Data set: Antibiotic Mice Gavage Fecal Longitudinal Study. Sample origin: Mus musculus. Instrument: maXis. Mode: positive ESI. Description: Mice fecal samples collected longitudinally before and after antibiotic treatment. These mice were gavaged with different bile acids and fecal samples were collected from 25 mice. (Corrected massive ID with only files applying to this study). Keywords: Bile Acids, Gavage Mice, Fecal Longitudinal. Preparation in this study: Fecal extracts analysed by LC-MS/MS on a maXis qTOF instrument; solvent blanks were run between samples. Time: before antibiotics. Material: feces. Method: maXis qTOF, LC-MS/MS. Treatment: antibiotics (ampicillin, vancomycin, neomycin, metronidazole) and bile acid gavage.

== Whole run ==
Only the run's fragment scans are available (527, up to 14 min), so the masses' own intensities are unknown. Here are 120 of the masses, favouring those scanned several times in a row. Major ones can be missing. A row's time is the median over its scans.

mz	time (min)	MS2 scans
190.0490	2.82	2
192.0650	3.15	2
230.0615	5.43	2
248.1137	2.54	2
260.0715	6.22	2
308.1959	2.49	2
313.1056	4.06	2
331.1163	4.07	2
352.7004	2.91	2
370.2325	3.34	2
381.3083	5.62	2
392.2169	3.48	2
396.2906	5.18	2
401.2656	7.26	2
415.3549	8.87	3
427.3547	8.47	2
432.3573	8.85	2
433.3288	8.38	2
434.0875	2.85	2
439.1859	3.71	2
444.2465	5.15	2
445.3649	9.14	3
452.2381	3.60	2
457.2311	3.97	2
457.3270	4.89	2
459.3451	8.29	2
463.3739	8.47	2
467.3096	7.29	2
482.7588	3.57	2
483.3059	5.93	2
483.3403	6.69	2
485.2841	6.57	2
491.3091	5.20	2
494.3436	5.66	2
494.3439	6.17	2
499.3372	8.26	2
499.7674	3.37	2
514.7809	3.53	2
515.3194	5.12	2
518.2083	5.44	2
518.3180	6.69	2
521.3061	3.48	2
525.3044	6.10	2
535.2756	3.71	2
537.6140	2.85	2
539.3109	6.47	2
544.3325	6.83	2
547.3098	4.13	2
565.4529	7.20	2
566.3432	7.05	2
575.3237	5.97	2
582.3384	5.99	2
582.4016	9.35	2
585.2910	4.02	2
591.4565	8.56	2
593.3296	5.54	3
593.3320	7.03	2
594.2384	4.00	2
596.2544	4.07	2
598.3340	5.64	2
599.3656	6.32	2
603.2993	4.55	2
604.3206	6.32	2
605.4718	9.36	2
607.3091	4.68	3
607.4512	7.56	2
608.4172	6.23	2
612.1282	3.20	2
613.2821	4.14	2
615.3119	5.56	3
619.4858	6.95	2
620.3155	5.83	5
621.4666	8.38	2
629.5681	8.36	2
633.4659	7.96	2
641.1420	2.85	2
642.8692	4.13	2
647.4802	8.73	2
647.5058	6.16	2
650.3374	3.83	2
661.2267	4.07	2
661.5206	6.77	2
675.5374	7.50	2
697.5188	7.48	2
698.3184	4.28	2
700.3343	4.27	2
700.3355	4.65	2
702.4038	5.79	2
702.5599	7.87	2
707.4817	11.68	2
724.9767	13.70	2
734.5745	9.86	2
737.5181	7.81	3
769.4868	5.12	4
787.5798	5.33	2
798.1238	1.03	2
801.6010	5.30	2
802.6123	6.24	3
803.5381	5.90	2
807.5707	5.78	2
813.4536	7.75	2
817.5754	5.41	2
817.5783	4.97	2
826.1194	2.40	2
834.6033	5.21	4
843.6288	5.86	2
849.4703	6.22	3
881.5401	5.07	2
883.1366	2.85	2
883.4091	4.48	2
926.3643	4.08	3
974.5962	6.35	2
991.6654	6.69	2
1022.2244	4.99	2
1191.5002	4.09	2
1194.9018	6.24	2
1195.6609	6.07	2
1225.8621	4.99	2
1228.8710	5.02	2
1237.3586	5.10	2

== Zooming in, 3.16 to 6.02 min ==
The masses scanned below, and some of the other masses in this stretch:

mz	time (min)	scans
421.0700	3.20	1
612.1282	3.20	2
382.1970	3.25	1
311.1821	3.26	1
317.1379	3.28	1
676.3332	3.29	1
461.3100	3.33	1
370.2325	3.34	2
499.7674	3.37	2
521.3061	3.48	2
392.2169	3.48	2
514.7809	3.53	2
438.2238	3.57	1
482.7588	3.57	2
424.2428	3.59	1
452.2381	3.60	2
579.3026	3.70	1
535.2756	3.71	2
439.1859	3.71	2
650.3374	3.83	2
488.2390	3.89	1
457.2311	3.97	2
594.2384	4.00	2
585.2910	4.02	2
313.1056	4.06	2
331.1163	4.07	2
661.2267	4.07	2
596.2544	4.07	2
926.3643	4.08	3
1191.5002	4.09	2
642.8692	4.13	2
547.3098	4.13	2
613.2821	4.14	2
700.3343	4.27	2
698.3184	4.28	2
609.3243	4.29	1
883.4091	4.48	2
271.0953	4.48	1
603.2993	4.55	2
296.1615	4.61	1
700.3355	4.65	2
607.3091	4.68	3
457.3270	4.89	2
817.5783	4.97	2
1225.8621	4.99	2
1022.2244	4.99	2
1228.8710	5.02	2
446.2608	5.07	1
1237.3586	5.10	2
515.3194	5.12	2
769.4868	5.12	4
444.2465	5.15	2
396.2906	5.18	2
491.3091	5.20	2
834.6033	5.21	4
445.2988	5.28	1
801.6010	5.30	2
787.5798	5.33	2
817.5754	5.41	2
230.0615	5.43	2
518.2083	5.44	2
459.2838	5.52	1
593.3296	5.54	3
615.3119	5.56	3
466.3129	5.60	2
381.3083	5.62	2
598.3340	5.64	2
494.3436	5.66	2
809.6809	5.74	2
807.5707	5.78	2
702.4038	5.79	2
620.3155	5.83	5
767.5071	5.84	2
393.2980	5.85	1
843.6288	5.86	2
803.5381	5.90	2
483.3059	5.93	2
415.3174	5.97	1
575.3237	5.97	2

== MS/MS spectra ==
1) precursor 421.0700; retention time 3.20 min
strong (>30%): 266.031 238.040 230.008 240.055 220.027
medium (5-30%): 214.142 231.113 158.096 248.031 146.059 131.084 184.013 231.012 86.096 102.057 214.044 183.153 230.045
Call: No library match. Ranked ion formulas (unconfirmed): C15H21N2O8S2+ 0.08. Fragments with one fitting formula: 158.096 C11H12N+, 86.096 C5H12N+.

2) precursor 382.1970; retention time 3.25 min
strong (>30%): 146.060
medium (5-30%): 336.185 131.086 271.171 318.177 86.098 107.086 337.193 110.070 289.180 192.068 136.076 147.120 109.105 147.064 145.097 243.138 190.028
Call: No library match. No formula scored well. Fragments with one fitting formula: 131.086 C10H11+, 107.086 C8H11+, 86.098 C5H12N+.

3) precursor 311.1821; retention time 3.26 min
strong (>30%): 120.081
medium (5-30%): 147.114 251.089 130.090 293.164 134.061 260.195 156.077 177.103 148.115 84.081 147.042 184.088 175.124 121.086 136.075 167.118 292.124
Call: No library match. No formula scored well. Fragments with one fitting formula: 120.081 C8H10N+, 84.081 C5H10N+.

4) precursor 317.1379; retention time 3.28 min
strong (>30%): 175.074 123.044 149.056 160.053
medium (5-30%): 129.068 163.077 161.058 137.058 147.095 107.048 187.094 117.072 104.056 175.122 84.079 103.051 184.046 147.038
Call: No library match. No formula scored well. Fragments with one fitting formula: 84.079 C5H10N+.

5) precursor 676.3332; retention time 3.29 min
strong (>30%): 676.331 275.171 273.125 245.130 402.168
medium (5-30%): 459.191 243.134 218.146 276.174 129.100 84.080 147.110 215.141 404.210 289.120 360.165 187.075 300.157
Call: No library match. No formula scored well. Fragments with one fitting formula: 84.080 C5H10N+.

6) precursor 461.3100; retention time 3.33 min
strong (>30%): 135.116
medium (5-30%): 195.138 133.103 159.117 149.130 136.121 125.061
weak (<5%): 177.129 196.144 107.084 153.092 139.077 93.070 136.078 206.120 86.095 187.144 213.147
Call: Assigned product ions: 195.138 C12H19O2+, 159.117 C12H15+, 135.116 C10H15+, 125.061 C7H9O2+, 107.084 C8H11+. Tentative composition C24H45O8+. Confidence 0.72.

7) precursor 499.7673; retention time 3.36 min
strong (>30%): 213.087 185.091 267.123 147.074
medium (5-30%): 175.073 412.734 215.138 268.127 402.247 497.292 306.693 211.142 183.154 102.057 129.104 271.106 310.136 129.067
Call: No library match. No formula scored well.

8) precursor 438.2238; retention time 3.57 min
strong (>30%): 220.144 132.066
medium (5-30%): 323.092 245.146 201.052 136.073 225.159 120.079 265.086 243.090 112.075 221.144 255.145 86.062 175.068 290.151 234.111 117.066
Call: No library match. No formula scored well. Fragments with one fitting formula: 132.066 C5H10NO3+.

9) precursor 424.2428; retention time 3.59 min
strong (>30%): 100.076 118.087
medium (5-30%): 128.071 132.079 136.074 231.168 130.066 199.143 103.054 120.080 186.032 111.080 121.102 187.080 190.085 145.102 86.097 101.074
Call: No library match. No formula scored well. Fragments with one fitting formula: 145.102 C11H13+, 130.066 C9H8N+, 121.102 C9H13+, 118.087 C5H12NO2+, 103.054 C8H7+.

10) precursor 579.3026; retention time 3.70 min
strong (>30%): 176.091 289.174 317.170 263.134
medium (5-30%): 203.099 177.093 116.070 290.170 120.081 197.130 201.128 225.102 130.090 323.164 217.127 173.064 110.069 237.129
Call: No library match. No formula scored well. Fragments with one fitting formula: 120.081 C8H10N+, 116.070 C5H10NO2+.

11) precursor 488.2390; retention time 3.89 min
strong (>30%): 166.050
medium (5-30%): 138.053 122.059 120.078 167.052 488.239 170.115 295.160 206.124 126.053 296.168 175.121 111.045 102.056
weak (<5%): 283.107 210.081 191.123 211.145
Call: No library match. No formula scored well. Fragments with one fitting formula: 111.045 C6H7O2+, 102.056 C4H8NO2+.

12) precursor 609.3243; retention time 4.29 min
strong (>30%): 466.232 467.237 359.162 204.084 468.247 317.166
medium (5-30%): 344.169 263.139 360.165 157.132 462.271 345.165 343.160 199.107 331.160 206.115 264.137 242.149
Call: Tentative composition C33H45N4O7+. This spectrum alone may not be enough to confirm it. Confidence 0.62.

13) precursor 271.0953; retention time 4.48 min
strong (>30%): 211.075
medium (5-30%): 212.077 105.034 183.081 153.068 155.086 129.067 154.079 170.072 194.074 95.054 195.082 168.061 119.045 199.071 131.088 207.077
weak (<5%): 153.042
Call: Assigned product ions: 211.075 C14H11O2+, 105.034 C7H5O+. Ion C16H15O4+, likely [M+H]+ of C16H14O4; structure open. Confidence 0.88.

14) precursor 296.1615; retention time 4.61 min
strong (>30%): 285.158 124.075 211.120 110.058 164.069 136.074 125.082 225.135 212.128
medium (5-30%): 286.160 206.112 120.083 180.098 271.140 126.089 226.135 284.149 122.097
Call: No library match. No formula scored well. Fragments with one fitting formula: 122.097 C8H12N+.

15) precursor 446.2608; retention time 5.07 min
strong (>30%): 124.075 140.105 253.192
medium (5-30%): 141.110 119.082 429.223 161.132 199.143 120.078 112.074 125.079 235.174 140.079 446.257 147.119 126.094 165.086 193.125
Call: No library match. No formula scored well. Fragments with one fitting formula: 161.132 C12H17+.

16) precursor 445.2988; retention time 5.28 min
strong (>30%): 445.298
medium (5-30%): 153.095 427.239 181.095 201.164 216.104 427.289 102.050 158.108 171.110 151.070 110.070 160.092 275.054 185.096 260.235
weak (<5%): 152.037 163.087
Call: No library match. No formula scored well. Mass differences fit H2O to 427.289.

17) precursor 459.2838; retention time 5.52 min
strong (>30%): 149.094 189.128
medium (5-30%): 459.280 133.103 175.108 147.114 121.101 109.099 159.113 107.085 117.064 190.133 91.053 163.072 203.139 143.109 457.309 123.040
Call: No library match. No formula scored well. Fragments with one fitting formula: 121.101 C9H13+, 107.085 C8H11+.

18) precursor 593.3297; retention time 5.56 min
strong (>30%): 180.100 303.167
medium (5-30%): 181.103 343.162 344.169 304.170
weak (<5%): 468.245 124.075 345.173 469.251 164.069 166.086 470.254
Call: Assigned ions: 468.245 C26H34N3O5+, 303.167 C12H23N4O5+, 124.075 C7H10NO+. Tentatively Urobilinogen, CCC1=C(C)C(Cc2[nH]c(Cc3[nH]c(CC4NC(=O)C(C)=C4CC)c(C)c3CCC(=O)O)c(CCC(=O)O)c2C)NC1=O (C33H44N4O6, [M+H]+). Confidence 0.65.
Ranked candidates for C33H44N4O6 [M+H]+:
  Urobilinogen, CCC1=C(C)C(Cc2[nH]c(Cc3[nH]c(CC4NC(=O)C(C)=C4CC)c(C)c3CCC(=O)O)c(CCC(=O)O)c2C)NC1=O (65%)
  CCC1=C(C)C(Cc2[nH]c(Cc3[nH]c(CC4NC(=O)C(CC)=C4C)c(C)c3CCC(=O)O)c(CCC(=O)O)c2C)NC1=O (6%)
  not listed (29%)

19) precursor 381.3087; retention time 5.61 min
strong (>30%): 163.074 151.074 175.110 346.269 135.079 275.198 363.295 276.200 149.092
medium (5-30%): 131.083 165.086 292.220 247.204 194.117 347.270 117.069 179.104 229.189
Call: Peaks explained: 163.074 C10H11O2+, 151.074 C9H11O2+. Tentative composition C22H41N2O3+. Confidence 0.55.

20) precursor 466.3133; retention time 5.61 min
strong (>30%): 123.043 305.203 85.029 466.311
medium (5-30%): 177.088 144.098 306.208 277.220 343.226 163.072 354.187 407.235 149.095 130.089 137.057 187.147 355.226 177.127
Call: Assigned product ions: 149.095 C10H13O+, 123.043 C7H7O2+, 85.029 C4H5O2+. Tentative composition C26H44NO6+. Confidence 0.56.

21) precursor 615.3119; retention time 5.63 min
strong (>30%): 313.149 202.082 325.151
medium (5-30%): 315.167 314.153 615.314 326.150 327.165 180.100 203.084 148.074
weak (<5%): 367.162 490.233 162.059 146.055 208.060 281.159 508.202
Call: Elutes with scan 18, and the two masses fit one molecule, C33H44N4O6, as [M+H]+ there and [M+Na]+ here. Tentatively Urobilinogen, CCC1=C(C)C(Cc2[nH]c(Cc3[nH]c(CC4NC(=O)C(C)=C4CC)c(C)c3CCC(=O)O)c(CCC(=O)O)c2C)NC1=O (C33H44N4O6, [M+Na]+). Confidence 0.56. Class: Tetrapyrroles and derivatives.
Ranked candidates for C33H44N4O6 [M+Na]+:
  Urobilinogen, CCC1=C(C)C(Cc2[nH]c(Cc3[nH]c(CC4NC(=O)C(C)=C4CC)c(C)c3CCC(=O)O)c(CCC(=O)O)c2C)NC1=O (56%)
  CCC1=C(C)C(Cc2[nH]c(Cc3[nH]c(CC4NC(=O)C(CC)=C4C)c(C)c3CCC(=O)O)c(CCC(=O)O)c2C)NC1=O (16%)
  not listed (28%)

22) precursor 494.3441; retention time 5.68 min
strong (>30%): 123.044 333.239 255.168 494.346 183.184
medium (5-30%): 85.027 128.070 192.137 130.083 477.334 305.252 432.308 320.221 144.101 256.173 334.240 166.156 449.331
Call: Assigned product ions: 192.137 C12H18NO+, 128.070 C6H10NO2+, 123.044 C7H7O2+. Tentative composition C28H48NO6+.

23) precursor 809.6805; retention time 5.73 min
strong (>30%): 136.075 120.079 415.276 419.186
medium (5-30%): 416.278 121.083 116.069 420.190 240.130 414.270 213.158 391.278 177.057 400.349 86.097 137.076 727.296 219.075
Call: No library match. No formula scored well. Fragments with one fitting formula: 116.069 C5H10NO2+, 86.097 C5H12N+.

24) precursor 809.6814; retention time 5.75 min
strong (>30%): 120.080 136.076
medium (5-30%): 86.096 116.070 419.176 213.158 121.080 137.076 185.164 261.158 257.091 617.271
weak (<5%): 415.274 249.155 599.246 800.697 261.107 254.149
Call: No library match. No formula scored well. Fragments with one fitting formula: 116.070 C5H10NO2+, 86.096 C5H12N+.

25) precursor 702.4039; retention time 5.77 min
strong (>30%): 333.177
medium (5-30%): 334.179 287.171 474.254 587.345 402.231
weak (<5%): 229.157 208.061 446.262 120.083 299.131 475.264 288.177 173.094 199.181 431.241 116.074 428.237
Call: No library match. No formula scored well.

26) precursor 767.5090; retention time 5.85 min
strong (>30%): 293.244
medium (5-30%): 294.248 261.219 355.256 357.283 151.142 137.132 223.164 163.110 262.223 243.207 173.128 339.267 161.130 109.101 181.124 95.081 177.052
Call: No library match. No formula scored well. Fragments with one fitting formula: 137.132 C10H17+, 109.101 C8H13+.

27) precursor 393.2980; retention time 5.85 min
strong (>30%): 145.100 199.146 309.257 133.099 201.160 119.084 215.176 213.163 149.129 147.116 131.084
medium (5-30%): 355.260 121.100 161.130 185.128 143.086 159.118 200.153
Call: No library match. No formula scored well. Fragments with one fitting formula: 143.086 C11H11+.

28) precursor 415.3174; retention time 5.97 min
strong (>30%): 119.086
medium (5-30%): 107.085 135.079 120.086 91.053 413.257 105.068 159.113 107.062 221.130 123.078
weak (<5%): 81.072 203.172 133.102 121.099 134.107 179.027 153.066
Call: Tentative composition C27H43O3+. This spectrum alone may not be enough to confirm it. Confidence 0.67.

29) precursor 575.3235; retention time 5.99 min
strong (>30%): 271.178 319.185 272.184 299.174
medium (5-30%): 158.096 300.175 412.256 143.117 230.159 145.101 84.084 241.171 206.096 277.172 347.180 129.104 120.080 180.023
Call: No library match. No formula scored well. Fragments with one fitting formula: 158.096 C11H12N+, 145.101 C11H13+.

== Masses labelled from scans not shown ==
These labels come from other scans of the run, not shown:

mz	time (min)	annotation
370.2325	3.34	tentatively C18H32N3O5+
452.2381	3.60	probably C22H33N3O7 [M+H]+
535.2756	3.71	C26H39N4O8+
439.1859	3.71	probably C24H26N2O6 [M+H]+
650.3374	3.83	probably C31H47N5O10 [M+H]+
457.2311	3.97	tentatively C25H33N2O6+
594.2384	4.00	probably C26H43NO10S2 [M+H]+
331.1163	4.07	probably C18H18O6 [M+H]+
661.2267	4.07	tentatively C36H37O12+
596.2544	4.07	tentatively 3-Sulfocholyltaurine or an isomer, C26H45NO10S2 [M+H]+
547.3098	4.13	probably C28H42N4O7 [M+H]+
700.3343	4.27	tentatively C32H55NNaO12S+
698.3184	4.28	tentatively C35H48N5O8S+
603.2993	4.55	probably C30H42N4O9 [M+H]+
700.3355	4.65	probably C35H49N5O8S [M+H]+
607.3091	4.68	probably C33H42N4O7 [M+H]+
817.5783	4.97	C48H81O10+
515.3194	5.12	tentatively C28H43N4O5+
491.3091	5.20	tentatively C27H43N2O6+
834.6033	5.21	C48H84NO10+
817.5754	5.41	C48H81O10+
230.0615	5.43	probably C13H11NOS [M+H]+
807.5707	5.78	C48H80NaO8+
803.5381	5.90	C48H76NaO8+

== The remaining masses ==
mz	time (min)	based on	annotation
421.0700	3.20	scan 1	not assigned
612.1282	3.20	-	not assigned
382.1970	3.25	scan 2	not assigned
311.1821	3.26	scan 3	not assigned
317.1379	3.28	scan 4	not assigned
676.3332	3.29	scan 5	not assigned
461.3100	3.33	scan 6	tentatively C24H45O8+
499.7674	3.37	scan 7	not assigned
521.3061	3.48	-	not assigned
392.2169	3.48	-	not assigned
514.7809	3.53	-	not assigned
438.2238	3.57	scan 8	not assigned
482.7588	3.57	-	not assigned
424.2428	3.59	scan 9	not assigned
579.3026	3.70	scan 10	not assigned
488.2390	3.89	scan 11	not assigned
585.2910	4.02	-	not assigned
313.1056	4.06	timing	probably [M+H-H2O]+ of the molecule that gives 331.1163 (C18H18O6)
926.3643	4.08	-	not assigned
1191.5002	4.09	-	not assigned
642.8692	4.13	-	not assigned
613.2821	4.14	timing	probably [M+NH4]+ of the molecule that gives 596.2544 (tentatively 3-Sulfocholyltaurine or an isomer)
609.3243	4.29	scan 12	tentatively C33H45N4O7+
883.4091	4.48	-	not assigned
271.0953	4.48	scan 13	probably C16H14O4 [M+H]+
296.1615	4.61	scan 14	not assigned
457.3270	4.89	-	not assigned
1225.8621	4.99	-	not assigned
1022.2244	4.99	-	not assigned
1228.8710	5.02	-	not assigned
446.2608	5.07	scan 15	not assigned
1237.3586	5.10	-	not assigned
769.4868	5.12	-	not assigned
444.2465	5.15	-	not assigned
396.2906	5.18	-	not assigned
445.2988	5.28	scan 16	not assigned
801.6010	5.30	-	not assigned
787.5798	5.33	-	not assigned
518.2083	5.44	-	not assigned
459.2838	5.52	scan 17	not assigned
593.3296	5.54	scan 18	tentatively Urobilinogen, C33H44N4O6 [M+H]+
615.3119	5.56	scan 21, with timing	probably [M+Na]+ of the molecule that gives 593.3296 (tentatively Urobilinogen)
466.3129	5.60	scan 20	tentatively C26H44NO6+
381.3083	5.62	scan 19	tentatively C22H41N2O3+
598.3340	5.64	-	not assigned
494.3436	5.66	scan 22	tentatively C28H48NO6+
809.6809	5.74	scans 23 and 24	not assigned
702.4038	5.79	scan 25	not assigned
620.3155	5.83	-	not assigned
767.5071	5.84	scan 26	not assigned
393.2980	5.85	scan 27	not assigned
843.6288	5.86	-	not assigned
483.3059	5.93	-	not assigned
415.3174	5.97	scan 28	tentatively C27H43O3+
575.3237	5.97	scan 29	not assigned

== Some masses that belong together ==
- At 4.07 min, 2 masses probably come from one molecule, C18H18O6: 331.1163 [M+H]+ and 313.1056 [M+H-H2O]+.
- At 4.07 min, 2 masses probably come from one molecule, tentatively 3-Sulfocholyltaurine or an isomer (C26H45NO10S2): 596.2544 [M+H]+ and 613.2821 [M+NH4]+.
- At 5.54 min, 2 masses probably come from one molecule, tentatively Urobilinogen (C33H44N4O6): 593.3296 [M+H]+ and 615.3119 [M+Na]+.